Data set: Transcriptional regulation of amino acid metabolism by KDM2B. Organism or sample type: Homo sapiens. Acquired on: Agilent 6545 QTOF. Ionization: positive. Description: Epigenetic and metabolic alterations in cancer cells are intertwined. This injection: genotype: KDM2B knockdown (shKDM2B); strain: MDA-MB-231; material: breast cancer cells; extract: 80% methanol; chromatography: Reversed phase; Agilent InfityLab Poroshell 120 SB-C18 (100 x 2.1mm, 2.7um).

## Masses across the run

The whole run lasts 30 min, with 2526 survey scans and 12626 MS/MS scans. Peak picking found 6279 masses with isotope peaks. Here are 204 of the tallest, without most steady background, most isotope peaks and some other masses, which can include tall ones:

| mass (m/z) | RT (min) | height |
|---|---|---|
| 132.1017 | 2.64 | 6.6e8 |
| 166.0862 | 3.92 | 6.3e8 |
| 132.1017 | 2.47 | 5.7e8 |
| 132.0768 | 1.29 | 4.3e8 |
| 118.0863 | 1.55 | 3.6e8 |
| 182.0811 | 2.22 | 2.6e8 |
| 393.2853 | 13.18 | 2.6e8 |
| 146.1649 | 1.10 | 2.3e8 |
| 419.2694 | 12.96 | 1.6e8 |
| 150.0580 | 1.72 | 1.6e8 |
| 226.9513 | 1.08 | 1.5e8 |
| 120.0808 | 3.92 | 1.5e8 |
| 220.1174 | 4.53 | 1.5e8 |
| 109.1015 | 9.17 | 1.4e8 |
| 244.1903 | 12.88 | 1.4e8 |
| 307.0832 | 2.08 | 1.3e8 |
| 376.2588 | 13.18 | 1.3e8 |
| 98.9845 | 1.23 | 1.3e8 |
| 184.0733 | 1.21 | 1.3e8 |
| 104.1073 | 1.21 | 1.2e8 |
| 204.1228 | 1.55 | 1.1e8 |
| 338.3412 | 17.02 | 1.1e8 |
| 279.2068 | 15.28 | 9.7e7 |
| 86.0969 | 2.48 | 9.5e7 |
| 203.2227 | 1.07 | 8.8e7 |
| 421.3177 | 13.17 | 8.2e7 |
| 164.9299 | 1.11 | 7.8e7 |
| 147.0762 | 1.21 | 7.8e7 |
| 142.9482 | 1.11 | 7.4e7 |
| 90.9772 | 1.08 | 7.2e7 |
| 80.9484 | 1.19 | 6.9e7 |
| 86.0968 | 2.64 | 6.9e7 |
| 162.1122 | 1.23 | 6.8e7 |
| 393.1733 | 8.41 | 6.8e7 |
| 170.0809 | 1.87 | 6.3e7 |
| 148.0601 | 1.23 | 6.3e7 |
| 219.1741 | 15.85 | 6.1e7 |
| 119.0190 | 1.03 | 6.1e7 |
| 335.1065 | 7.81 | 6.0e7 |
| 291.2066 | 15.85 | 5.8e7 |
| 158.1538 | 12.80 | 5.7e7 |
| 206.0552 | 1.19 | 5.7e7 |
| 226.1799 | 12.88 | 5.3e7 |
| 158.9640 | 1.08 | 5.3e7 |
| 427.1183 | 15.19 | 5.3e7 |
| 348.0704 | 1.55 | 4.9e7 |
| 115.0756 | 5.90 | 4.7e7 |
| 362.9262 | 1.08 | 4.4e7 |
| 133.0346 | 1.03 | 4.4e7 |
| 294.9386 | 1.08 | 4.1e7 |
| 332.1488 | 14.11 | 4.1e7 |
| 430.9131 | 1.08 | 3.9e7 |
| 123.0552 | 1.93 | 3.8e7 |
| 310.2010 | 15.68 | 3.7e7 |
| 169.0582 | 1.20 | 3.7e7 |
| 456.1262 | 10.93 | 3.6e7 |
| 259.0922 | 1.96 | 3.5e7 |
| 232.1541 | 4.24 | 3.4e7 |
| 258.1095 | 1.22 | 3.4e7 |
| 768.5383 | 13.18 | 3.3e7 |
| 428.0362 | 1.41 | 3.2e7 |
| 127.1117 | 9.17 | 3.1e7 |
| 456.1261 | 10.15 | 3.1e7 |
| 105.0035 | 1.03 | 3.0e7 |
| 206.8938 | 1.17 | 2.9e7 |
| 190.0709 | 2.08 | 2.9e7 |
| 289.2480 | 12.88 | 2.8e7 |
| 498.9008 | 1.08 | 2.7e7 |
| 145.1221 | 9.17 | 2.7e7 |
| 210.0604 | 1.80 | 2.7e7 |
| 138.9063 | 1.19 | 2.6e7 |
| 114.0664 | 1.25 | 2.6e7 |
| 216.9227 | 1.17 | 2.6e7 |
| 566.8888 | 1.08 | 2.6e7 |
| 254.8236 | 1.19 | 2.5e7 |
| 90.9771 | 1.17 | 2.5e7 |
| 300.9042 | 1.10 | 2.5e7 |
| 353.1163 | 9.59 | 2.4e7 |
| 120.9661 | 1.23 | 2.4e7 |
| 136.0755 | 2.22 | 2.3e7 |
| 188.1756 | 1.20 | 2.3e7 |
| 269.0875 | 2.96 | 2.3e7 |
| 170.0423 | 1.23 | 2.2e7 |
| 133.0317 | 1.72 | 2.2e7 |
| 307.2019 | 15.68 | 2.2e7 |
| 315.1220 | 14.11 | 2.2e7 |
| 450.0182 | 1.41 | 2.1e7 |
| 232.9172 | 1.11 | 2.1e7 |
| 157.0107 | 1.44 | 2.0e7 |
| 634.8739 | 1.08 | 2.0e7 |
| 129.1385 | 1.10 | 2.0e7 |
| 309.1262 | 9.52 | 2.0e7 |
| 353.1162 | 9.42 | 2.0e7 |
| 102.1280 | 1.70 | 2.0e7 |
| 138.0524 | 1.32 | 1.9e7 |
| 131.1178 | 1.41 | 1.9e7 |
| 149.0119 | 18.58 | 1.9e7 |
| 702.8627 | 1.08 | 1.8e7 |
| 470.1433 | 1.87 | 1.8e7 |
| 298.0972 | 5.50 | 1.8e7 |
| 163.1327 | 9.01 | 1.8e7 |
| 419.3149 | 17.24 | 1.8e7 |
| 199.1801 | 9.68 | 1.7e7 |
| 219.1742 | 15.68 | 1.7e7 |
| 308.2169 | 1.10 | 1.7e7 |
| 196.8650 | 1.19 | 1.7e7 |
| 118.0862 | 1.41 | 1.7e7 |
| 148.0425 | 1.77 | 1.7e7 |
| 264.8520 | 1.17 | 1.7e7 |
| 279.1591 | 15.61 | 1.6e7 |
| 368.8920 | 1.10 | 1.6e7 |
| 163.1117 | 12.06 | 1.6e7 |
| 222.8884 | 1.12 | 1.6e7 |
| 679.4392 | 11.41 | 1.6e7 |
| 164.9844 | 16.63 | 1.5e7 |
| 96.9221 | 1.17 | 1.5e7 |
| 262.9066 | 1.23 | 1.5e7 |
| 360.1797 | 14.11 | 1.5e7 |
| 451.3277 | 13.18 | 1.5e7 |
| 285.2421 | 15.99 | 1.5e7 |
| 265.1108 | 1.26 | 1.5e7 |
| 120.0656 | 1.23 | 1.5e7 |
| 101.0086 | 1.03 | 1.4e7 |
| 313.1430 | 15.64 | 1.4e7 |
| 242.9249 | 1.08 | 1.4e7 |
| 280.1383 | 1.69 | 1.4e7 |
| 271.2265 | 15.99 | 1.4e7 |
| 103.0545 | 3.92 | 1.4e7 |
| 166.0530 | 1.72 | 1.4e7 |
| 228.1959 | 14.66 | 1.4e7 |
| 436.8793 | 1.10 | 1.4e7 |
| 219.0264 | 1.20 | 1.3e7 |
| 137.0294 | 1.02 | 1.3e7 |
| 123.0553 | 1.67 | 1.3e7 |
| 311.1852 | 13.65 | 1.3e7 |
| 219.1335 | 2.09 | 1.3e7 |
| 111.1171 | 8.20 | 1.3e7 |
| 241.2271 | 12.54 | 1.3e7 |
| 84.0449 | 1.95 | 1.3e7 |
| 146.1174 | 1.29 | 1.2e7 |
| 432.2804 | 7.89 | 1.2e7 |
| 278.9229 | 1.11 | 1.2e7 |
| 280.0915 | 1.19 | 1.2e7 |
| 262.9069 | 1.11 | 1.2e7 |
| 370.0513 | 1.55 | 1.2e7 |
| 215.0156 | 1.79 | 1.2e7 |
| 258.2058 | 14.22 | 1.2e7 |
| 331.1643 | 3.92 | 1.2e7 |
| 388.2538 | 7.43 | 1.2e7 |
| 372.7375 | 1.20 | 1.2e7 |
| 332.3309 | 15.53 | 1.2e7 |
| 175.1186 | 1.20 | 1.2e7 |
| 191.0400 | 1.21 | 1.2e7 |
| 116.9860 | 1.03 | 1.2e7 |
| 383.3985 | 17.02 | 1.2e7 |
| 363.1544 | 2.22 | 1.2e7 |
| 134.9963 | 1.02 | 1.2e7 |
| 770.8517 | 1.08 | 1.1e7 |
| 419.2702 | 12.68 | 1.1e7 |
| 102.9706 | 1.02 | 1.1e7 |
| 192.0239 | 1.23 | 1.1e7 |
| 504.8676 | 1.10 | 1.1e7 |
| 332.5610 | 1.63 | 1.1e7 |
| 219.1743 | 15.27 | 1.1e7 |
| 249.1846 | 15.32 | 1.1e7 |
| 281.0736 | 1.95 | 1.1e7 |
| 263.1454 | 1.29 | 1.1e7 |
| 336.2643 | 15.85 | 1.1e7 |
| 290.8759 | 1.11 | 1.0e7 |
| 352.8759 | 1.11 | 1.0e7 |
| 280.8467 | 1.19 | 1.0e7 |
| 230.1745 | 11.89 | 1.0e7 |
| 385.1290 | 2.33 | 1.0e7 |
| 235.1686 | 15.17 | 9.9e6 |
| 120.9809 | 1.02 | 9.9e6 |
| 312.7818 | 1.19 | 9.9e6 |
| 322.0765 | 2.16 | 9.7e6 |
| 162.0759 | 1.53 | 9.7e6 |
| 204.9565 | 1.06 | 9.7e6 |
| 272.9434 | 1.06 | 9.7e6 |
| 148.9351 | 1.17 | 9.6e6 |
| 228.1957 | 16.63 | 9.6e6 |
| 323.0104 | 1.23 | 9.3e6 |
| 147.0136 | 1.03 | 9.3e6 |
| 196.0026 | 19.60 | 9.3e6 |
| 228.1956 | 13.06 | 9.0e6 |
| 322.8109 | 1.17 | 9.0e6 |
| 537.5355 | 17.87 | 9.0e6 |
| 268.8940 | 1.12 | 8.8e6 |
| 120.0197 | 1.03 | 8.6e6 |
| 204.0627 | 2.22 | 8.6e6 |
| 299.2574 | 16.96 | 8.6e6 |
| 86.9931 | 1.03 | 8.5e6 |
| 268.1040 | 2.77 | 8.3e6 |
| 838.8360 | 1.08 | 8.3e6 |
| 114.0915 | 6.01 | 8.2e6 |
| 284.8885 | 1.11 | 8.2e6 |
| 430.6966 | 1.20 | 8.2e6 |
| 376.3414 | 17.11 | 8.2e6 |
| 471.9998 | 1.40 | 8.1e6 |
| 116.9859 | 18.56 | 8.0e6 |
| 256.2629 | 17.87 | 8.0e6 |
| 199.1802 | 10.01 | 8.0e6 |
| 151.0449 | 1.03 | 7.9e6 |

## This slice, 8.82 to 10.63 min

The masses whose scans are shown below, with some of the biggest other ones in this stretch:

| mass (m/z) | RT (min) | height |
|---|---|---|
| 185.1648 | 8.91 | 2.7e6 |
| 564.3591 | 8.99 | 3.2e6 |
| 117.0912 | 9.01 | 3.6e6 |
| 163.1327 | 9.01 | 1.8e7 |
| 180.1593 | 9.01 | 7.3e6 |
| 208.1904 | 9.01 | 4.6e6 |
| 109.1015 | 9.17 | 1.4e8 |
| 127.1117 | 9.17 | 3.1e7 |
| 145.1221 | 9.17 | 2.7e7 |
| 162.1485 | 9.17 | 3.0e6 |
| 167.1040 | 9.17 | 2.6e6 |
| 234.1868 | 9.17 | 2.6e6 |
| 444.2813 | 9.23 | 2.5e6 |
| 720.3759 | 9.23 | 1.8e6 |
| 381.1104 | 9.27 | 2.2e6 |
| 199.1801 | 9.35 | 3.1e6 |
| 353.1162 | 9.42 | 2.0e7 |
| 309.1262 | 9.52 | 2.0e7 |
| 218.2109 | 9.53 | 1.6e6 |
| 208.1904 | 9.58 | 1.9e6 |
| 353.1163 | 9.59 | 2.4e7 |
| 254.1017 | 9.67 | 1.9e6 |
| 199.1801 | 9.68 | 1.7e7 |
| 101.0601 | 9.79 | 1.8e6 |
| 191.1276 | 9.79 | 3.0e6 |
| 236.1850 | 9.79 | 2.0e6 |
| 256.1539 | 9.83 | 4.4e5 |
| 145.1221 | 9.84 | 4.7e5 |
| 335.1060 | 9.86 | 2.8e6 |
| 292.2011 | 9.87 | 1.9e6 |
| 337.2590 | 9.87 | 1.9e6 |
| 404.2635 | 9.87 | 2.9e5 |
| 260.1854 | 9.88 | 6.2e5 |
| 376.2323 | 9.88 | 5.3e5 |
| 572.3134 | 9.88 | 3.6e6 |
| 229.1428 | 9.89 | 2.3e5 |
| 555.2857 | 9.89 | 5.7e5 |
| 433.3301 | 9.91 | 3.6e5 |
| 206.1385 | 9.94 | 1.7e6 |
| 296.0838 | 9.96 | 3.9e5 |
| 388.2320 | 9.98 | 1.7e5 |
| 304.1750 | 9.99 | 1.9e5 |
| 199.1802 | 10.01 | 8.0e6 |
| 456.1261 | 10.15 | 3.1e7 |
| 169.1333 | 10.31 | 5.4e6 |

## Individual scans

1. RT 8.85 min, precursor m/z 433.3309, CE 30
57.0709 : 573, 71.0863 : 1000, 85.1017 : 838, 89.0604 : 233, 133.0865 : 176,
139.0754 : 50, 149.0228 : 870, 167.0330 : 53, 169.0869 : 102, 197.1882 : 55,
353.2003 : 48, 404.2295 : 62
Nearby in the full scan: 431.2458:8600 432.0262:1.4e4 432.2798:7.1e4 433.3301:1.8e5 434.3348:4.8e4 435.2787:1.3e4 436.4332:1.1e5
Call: C27H45O4+; most likely C27H44O4 as [M+H]+. No structure assigned.
Possible structures for C27H44O4 [M+H]+ (probability):
- CC(C)CCCCCCCOC(=O)c1ccccc1C(=O)OCCCCCCC(C)C: 0.14
- 2-O-decyl 1-O-nonyl benzene-1,2-dicarboxylate, CCCCCCCCCCOC(=O)c1ccccc1C(=O)OCCCCCCCCC: 0.09
- none of these: 0.77
Peaks:
- 169.0869 C9H13O3+
- 139.0754 C8H11O2+
- 85.1017 C6H13+
- 71.0863 C5H11+
- 57.0709 C4H9+

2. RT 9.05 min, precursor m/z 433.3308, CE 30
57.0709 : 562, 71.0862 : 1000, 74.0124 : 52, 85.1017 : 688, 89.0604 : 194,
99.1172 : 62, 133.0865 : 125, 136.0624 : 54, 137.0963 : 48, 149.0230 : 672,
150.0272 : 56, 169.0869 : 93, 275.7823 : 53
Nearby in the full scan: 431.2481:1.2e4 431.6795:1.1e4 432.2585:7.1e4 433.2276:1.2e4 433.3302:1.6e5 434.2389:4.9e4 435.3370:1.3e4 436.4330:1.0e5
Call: C27H45O4+; most likely C27H44O4 as [M+H]+. No structure assigned.
Possible structures for C27H44O4 [M+H]+ (probability):
- CC(C)CCCCCCCOC(=O)c1ccccc1C(=O)OCCCCCCC(C)C: 0.14
- 2-O-decyl 1-O-nonyl benzene-1,2-dicarboxylate, CCCCCCCCCCOC(=O)c1ccccc1C(=O)OCCCCCCCCC: 0.09
- none of these: 0.77
Peaks:
- 169.0869 C9H13O3+
- 149.0230 C8H5O3+
- 137.0963 C9H13O+
- 99.1172 C7H15+
- 85.1017 C6H13+
- 71.0862 C5H11+
- 57.0709 C4H9+

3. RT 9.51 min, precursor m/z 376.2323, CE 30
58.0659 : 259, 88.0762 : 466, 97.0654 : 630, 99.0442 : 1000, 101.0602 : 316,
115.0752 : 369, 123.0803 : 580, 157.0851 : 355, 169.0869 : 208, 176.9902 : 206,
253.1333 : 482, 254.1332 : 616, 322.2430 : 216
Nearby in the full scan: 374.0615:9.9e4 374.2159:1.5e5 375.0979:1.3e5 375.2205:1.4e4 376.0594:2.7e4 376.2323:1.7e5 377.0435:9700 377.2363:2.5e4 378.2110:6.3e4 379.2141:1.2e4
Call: Composition C18H34NO7+; not identified further.
Peaks:
- 169.0869 C9H13O3+
- 123.0803 C8H11O+
- 115.0752 C6H11O2+
- 101.0602 C5H9O2+
- 99.0442 C5H7O2+
- 97.0654 C6H9O+

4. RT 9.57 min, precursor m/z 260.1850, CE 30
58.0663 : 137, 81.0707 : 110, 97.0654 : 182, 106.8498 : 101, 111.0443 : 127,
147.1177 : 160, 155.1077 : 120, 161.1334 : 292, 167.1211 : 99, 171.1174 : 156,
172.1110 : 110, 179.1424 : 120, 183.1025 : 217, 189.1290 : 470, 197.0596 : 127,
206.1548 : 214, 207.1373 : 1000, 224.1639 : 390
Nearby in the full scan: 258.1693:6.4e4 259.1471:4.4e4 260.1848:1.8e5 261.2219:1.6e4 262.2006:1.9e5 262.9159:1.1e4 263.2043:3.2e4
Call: Tentative composition C13H26NO4+.
Peaks:
- 206.1548 C13H20NO+
- 189.1290 C13H17O+
- 183.1025 C10H15O3+
- 171.1174 C13H15+
- 161.1334 C12H17+
- 155.1077 C9H15O2+
- 147.1177 C11H15+
- 111.0443 C6H7O2+
- 97.0654 C6H9O+
- 81.0707 C6H9+

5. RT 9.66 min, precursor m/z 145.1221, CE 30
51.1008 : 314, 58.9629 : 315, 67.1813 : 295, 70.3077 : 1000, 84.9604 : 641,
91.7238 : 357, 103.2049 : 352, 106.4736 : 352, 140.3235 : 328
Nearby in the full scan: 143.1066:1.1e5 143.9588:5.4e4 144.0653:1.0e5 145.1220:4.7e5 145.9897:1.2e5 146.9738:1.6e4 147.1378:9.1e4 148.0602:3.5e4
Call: Composition C8H17O2+; not identified further. This scan alone may not settle the call. Some main peaks are unassigned, so the spectrum may be mixed.

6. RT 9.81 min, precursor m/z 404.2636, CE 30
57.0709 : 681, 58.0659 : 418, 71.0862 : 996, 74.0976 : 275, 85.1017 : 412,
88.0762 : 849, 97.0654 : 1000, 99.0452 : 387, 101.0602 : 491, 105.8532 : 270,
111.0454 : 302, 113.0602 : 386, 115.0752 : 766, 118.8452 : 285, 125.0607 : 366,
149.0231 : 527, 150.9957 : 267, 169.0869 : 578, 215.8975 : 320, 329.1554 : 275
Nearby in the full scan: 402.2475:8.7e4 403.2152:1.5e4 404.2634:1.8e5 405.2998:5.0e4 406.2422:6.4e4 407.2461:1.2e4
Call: Tentative composition C20H38NO7+.
Peaks:
- 169.0869 C9H13O3+
- 149.0231 C8H5O3+
- 125.0607 C7H9O2+
- 115.0752 C6H11O2+
- 113.0602 C6H9O2+
- 111.0454 C6H7O2+
- 101.0602 C5H9O2+
- 99.0452 C5H7O2+
- 97.0654 C6H9O+
- 85.1017 C6H13+
- 71.0862 C5H11+
- 57.0709 C4H9+

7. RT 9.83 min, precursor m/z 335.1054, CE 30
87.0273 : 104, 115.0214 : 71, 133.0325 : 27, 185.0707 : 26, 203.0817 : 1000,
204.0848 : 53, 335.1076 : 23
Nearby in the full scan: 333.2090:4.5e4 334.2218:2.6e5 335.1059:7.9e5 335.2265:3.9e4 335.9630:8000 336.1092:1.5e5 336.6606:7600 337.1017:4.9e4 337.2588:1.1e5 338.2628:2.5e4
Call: C16H19N2O4S+; most likely C16H18N2O4S as [M+H]+. No structure assigned.
Possible structures for C16H18N2O4S [M+H]+ (probability):
- CC(C)(S)C(N=Cc1nc(Cc2ccccc2)oc1O)C(=O)O: 0.34
- benzylpenillic acid, CC1(C)SC2C(C(=O)O)N=C(Cc3ccccc3)N2C1C(=O)O: 0.12
- CC(C)(S)C(C(=O)O)n1cc(C(=O)O)nc1Cc1ccccc1: 0.05
- Penicillin G, CC1(C)SC2C(NC(=O)Cc3ccccc3)C(=O)N2C1C(=O)O: 0.04
- none of these: 0.45
Peaks:
- 335.1076 C16H19N2O4S+ (precursor)
- 203.0817 C11H11N2O2+
- 115.0214 C5H7OS+
- 87.0273 C4H7S+

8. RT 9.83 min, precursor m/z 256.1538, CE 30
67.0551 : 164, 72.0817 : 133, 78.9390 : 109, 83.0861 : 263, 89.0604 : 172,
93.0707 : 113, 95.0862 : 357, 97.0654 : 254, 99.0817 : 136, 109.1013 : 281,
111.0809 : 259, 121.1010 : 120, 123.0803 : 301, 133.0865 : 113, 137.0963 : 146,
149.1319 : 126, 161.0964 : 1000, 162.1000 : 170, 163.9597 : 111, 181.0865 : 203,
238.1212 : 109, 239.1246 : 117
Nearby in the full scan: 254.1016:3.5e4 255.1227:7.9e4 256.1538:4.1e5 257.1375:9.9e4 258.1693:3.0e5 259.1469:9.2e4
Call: C13H22NO4+; most likely C13H18O4 as [M+NH4]+. No structure assigned.
Peaks:
- 238.1212 C13H18O4+•
- 181.0865 C10H13O3+
- 161.0964 C11H13O+
- 137.0963 C9H13O+
- 133.0865 C6H13O3+
- 123.0803 C8H11O+
- 121.1010 C9H13+
- 111.0809 C7H11O+
- 109.1013 C8H13+
- 99.0817 C6H11O+
- 97.0654 C6H9O+
- 95.0862 C7H11+
- 93.0707 C7H9+
- 89.0604 C4H9O2+
- 83.0861 C6H11+
- 67.0551 C5H7+

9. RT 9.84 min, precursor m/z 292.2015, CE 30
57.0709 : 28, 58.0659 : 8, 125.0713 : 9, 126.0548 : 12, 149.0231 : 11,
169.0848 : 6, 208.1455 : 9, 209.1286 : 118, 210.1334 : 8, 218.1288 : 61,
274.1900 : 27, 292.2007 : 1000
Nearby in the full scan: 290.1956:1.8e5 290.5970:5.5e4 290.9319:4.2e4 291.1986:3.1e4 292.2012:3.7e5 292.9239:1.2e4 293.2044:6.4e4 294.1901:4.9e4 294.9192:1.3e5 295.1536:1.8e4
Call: Small ions: 125.0713 C6H9N2O+, 58.0659 C3H8N+.

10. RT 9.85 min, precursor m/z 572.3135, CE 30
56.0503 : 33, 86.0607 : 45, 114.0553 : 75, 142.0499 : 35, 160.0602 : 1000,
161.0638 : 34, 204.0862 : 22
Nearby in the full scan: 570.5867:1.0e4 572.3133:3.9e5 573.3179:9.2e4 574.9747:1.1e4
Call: Composition C22H46N5O12+; not identified further.
Possible structures for C22H42N4O12 [M+NH4]+ (probability):
- [N-]=[N+]=NCCOCCOCCOCCOCCOCCOCCOCCOCCNC(=O)COCC(=O)O: 0.19
- none of these: 0.81
Peaks:
- 160.0602 C6H10NO4+
- 114.0553 C5H8NO2+
- 86.0607 C4H8NO+

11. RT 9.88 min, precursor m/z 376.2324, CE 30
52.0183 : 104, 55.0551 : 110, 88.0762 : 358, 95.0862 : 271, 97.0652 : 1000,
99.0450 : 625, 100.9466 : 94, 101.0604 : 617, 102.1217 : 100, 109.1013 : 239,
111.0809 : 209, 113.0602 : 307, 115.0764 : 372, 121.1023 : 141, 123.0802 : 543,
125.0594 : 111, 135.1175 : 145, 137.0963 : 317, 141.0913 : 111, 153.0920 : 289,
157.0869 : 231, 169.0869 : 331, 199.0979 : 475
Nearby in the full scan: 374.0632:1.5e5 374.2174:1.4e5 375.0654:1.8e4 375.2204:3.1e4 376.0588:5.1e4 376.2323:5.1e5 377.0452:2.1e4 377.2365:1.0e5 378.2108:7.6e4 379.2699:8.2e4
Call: Composition C18H34NO7+; not identified further.
Peaks:
- 199.0979 C10H15O4+
- 169.0869 C9H13O3+
- 157.0869 C8H13O3+
- 153.0920 C9H13O2+
- 141.0913 C8H13O2+
- 137.0963 C9H13O+
- 135.1175 C10H15+
- 125.0594 C7H9O2+
- 123.0802 C8H11O+
- 121.1023 C9H13+
- 115.0764 C6H11O2+
- 113.0602 C6H9O2+
- 111.0809 C7H11O+
- 109.1013 C8H13+
- 101.0604 C5H9O2+
- 99.0450 C5H7O2+
- 97.0652 C6H9O+
- 95.0862 C7H11+
- 55.0551 C4H7+

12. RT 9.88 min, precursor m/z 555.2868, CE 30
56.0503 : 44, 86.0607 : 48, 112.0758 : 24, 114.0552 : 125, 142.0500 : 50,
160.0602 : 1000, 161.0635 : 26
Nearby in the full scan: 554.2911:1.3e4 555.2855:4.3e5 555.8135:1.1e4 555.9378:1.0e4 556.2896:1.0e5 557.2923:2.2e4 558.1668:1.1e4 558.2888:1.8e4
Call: Tentatively [N-]=[N+]=NCCOCCOCCOCCOCCOCCOCCOCCOCCNC(=O)COCC(=O)O (C22H42N4O12, [M+H]+).
Possible structures for C22H42N4O12 [M+H]+ (probability):
- [N-]=[N+]=NCCOCCOCCOCCOCCOCCOCCOCCOCCNC(=O)COCC(=O)O: 0.64
- none of these: 0.36
Peaks:
- 160.0602 C6H10NO4+
- 142.0500 C6H8NO3+
- 114.0552 C5H8NO2+
- 86.0607 C4H8NO+
- 56.0503 C3H6N+

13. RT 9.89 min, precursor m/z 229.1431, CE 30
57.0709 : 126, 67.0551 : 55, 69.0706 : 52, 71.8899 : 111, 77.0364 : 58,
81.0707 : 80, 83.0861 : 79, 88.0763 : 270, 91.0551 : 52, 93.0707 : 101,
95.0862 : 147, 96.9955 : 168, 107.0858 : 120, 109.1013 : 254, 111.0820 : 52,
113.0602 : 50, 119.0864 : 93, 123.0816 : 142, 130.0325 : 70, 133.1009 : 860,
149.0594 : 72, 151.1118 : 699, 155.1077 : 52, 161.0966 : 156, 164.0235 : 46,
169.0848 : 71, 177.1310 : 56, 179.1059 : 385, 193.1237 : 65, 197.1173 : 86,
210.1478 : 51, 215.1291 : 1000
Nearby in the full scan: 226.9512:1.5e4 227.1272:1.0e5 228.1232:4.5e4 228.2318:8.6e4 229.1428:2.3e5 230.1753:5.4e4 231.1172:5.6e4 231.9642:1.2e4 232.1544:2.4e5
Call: C12H21O4+; most likely C12H20O4 as [M+H]+. No structure assigned.
Peaks:
- 215.1291 C11H19O4+
- 197.1173 C11H17O3+
- 193.1237 C12H17O2+
- 161.0966 C11H13O+
- 155.1077 C9H15O2+
- 151.1118 C10H15O+
- 149.0594 C9H9O2+
- 133.1009 C10H13+
- 123.0816 C8H11O+
- 119.0864 C9H11+
- 113.0602 C6H9O2+
- 109.1013 C8H13+
- 107.0858 C8H11+
- 95.0862 C7H11+
- 93.0707 C7H9+
- 91.0551 C7H7+
- 83.0861 C6H11+
- 81.0707 C6H9+
- 69.0706 C5H9+
- 67.0551 C5H7+
- 57.0709 C4H9+

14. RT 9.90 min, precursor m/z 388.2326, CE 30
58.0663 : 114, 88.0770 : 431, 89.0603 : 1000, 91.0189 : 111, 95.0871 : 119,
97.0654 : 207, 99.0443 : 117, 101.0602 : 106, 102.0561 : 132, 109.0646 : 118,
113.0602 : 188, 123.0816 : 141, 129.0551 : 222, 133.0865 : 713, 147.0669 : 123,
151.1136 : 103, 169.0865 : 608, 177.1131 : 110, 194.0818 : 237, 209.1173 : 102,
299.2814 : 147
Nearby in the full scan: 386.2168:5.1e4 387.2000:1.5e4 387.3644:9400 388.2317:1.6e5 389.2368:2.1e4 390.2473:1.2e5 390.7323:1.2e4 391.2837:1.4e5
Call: Tentative composition C19H34NO7+.
Peaks:
- 209.1173 C12H17O3+
- 194.0818 C10H12NO3+
- 177.1131 C8H17O4+
- 169.0865 C9H13O3+
- 133.0865 C6H13O3+
- 129.0551 C6H9O3+
- 123.0816 C8H11O+
- 113.0602 C6H9O2+
- 109.0646 C7H9O+
- 101.0602 C5H9O2+
- 99.0443 C5H7O2+
- 97.0654 C6H9O+
- 89.0603 C4H9O2+

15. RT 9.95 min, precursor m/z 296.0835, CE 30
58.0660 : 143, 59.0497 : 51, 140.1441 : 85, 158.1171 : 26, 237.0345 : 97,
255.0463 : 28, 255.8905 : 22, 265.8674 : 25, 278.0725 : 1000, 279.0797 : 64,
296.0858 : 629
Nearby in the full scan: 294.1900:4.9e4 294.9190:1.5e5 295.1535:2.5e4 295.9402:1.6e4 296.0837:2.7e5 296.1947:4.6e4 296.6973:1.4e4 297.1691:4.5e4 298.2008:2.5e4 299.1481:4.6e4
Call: Small ions: 59.0497 C3H7O+.

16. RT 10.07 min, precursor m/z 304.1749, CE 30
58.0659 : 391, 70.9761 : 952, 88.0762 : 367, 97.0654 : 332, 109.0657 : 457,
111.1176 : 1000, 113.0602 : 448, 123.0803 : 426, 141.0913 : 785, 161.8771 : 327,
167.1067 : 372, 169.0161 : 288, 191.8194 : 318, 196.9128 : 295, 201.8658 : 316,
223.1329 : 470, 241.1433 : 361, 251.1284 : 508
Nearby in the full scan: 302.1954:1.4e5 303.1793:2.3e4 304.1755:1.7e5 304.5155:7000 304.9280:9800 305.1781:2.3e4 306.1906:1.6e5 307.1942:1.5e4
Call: Tentative composition C14H26NO6+.
Peaks:
- 251.1284 C14H19O4+
- 223.1329 C13H19O3+
- 167.1067 C10H15O2+
- 141.0913 C8H13O2+
- 123.0803 C8H11O+
- 113.0602 C6H9O2+
- 111.1176 C8H15+
- 109.0657 C7H9O+
- 97.0654 C6H9O+
- 88.0762 C4H10NO+
- 58.0659 C3H8N+

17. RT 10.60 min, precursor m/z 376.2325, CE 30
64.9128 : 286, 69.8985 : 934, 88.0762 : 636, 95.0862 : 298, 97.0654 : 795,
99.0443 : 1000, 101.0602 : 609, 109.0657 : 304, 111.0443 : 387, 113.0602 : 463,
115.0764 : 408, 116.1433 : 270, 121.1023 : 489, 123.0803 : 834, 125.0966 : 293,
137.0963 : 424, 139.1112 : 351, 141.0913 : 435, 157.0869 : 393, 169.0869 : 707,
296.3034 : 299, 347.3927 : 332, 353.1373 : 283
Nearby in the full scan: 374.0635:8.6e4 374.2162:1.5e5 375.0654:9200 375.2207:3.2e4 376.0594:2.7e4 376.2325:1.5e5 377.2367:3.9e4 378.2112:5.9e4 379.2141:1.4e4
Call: Composition C18H34NO7+; not identified further.
Peaks:
- 169.0869 C9H13O3+
- 157.0869 C8H13O3+
- 141.0913 C8H13O2+
- 137.0963 C9H13O+
- 125.0966 C8H13O+
- 123.0803 C8H11O+
- 121.1023 C9H13+
- 115.0764 C6H11O2+
- 113.0602 C6H9O2+
- 111.0443 C6H7O2+
- 109.0657 C7H9O+
- 101.0602 C5H9O2+
- 99.0443 C5H7O2+
- 97.0654 C6H9O+
- 95.0862 C7H11+

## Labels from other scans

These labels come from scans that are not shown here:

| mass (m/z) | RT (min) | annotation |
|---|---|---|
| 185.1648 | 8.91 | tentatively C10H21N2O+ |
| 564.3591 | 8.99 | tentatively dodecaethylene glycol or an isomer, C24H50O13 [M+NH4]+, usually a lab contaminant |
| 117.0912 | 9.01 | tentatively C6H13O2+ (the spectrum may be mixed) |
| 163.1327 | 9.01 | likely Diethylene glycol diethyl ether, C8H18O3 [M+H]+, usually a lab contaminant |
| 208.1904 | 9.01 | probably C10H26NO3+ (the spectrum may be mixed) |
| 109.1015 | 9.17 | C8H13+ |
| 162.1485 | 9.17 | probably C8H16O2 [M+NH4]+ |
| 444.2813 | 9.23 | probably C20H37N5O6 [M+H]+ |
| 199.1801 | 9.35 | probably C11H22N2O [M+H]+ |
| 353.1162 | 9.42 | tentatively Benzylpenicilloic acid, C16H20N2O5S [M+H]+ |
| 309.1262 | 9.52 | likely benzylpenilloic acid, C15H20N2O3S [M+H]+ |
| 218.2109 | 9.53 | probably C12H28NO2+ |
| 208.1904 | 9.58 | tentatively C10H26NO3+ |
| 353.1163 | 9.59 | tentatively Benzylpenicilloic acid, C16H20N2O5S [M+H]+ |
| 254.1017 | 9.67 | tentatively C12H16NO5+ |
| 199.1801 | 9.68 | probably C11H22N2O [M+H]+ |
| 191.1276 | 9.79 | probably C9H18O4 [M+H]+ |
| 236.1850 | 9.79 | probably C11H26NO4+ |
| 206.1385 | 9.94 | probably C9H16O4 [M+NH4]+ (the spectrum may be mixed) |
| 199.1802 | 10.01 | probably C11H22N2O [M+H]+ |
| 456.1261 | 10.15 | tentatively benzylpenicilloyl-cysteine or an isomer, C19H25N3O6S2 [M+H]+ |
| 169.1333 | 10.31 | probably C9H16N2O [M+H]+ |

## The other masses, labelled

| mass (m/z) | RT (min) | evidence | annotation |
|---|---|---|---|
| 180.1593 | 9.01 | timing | probably [M+NH4]+ of the molecule that gives 163.1327 (likely Diethylene glycol diethyl ether), usually a lab contaminant |
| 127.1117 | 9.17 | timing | probably [M+H-H2O]+ of the molecule that gives 162.1485 (C8H16O2) |
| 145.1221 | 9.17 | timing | probably [M+H]+ of the molecule that gives 162.1485 (C8H16O2) |
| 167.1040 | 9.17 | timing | probably [M+Na]+ of the molecule that gives 162.1485 (C8H16O2) |
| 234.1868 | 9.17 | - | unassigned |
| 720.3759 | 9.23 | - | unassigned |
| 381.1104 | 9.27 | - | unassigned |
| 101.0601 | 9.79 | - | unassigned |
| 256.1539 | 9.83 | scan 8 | probably C13H18O4 [M+NH4]+ |
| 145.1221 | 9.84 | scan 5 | probably C8H17O2+ (the spectrum may be mixed) |
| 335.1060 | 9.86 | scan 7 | probably C16H18N2O4S [M+H]+ |
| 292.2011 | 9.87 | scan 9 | unassigned |
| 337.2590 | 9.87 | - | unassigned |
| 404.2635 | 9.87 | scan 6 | tentatively C20H38NO7+ |
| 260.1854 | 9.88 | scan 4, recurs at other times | tentatively C13H26NO4+ (perhaps background, or a peak's tail) |
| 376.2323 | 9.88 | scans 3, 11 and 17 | C18H34NO7+ |
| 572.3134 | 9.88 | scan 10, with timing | probably [M+NH4]+ of the molecule that gives 555.2857 (C22H42N4O12), usually a lab contaminant |
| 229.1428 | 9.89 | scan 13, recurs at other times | probably C12H20O4 [M+H]+ (perhaps background, or a peak's tail) |
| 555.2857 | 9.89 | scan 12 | tentatively [N-]=[N+]=NCCOCCOCCOCCOCCOCCOCCOCCOCCNC(=O)COCC(=O)O, C22H42N4O12 [M+H]+, usually a lab contaminant |
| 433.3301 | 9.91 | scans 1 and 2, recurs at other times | probably C27H44O4 [M+H]+ (perhaps background, or a peak's tail) |
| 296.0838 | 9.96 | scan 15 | unassigned |
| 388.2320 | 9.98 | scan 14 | tentatively C19H34NO7+ |
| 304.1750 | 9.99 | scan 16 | tentatively C14H26NO6+ |

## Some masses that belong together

- At 9.01 min, 2 masses probably come from one molecule, likely Diethylene glycol diethyl ether (C8H18O3), usually a lab contaminant: 163.1327 [M+H]+ and 180.1593 [M+NH4]+.
- At 9.17 min, 4 masses probably come from one molecule, C8H16O2: 162.1485 [M+NH4]+, 145.1221 [M+H]+, 167.1040 [M+Na]+ and 127.1117 [M+H-H2O]+.
- At 9.89 min, 2 masses probably come from one molecule, tentatively [N-]=[N+]=NCCOCCOCCOCCOCCOCCOCCOCCOCCNC(=O)COCC(=O)O (C22H42N4O12), usually a lab contaminant: 555.2857 [M+H]+ and 572.3134 [M+NH4]+.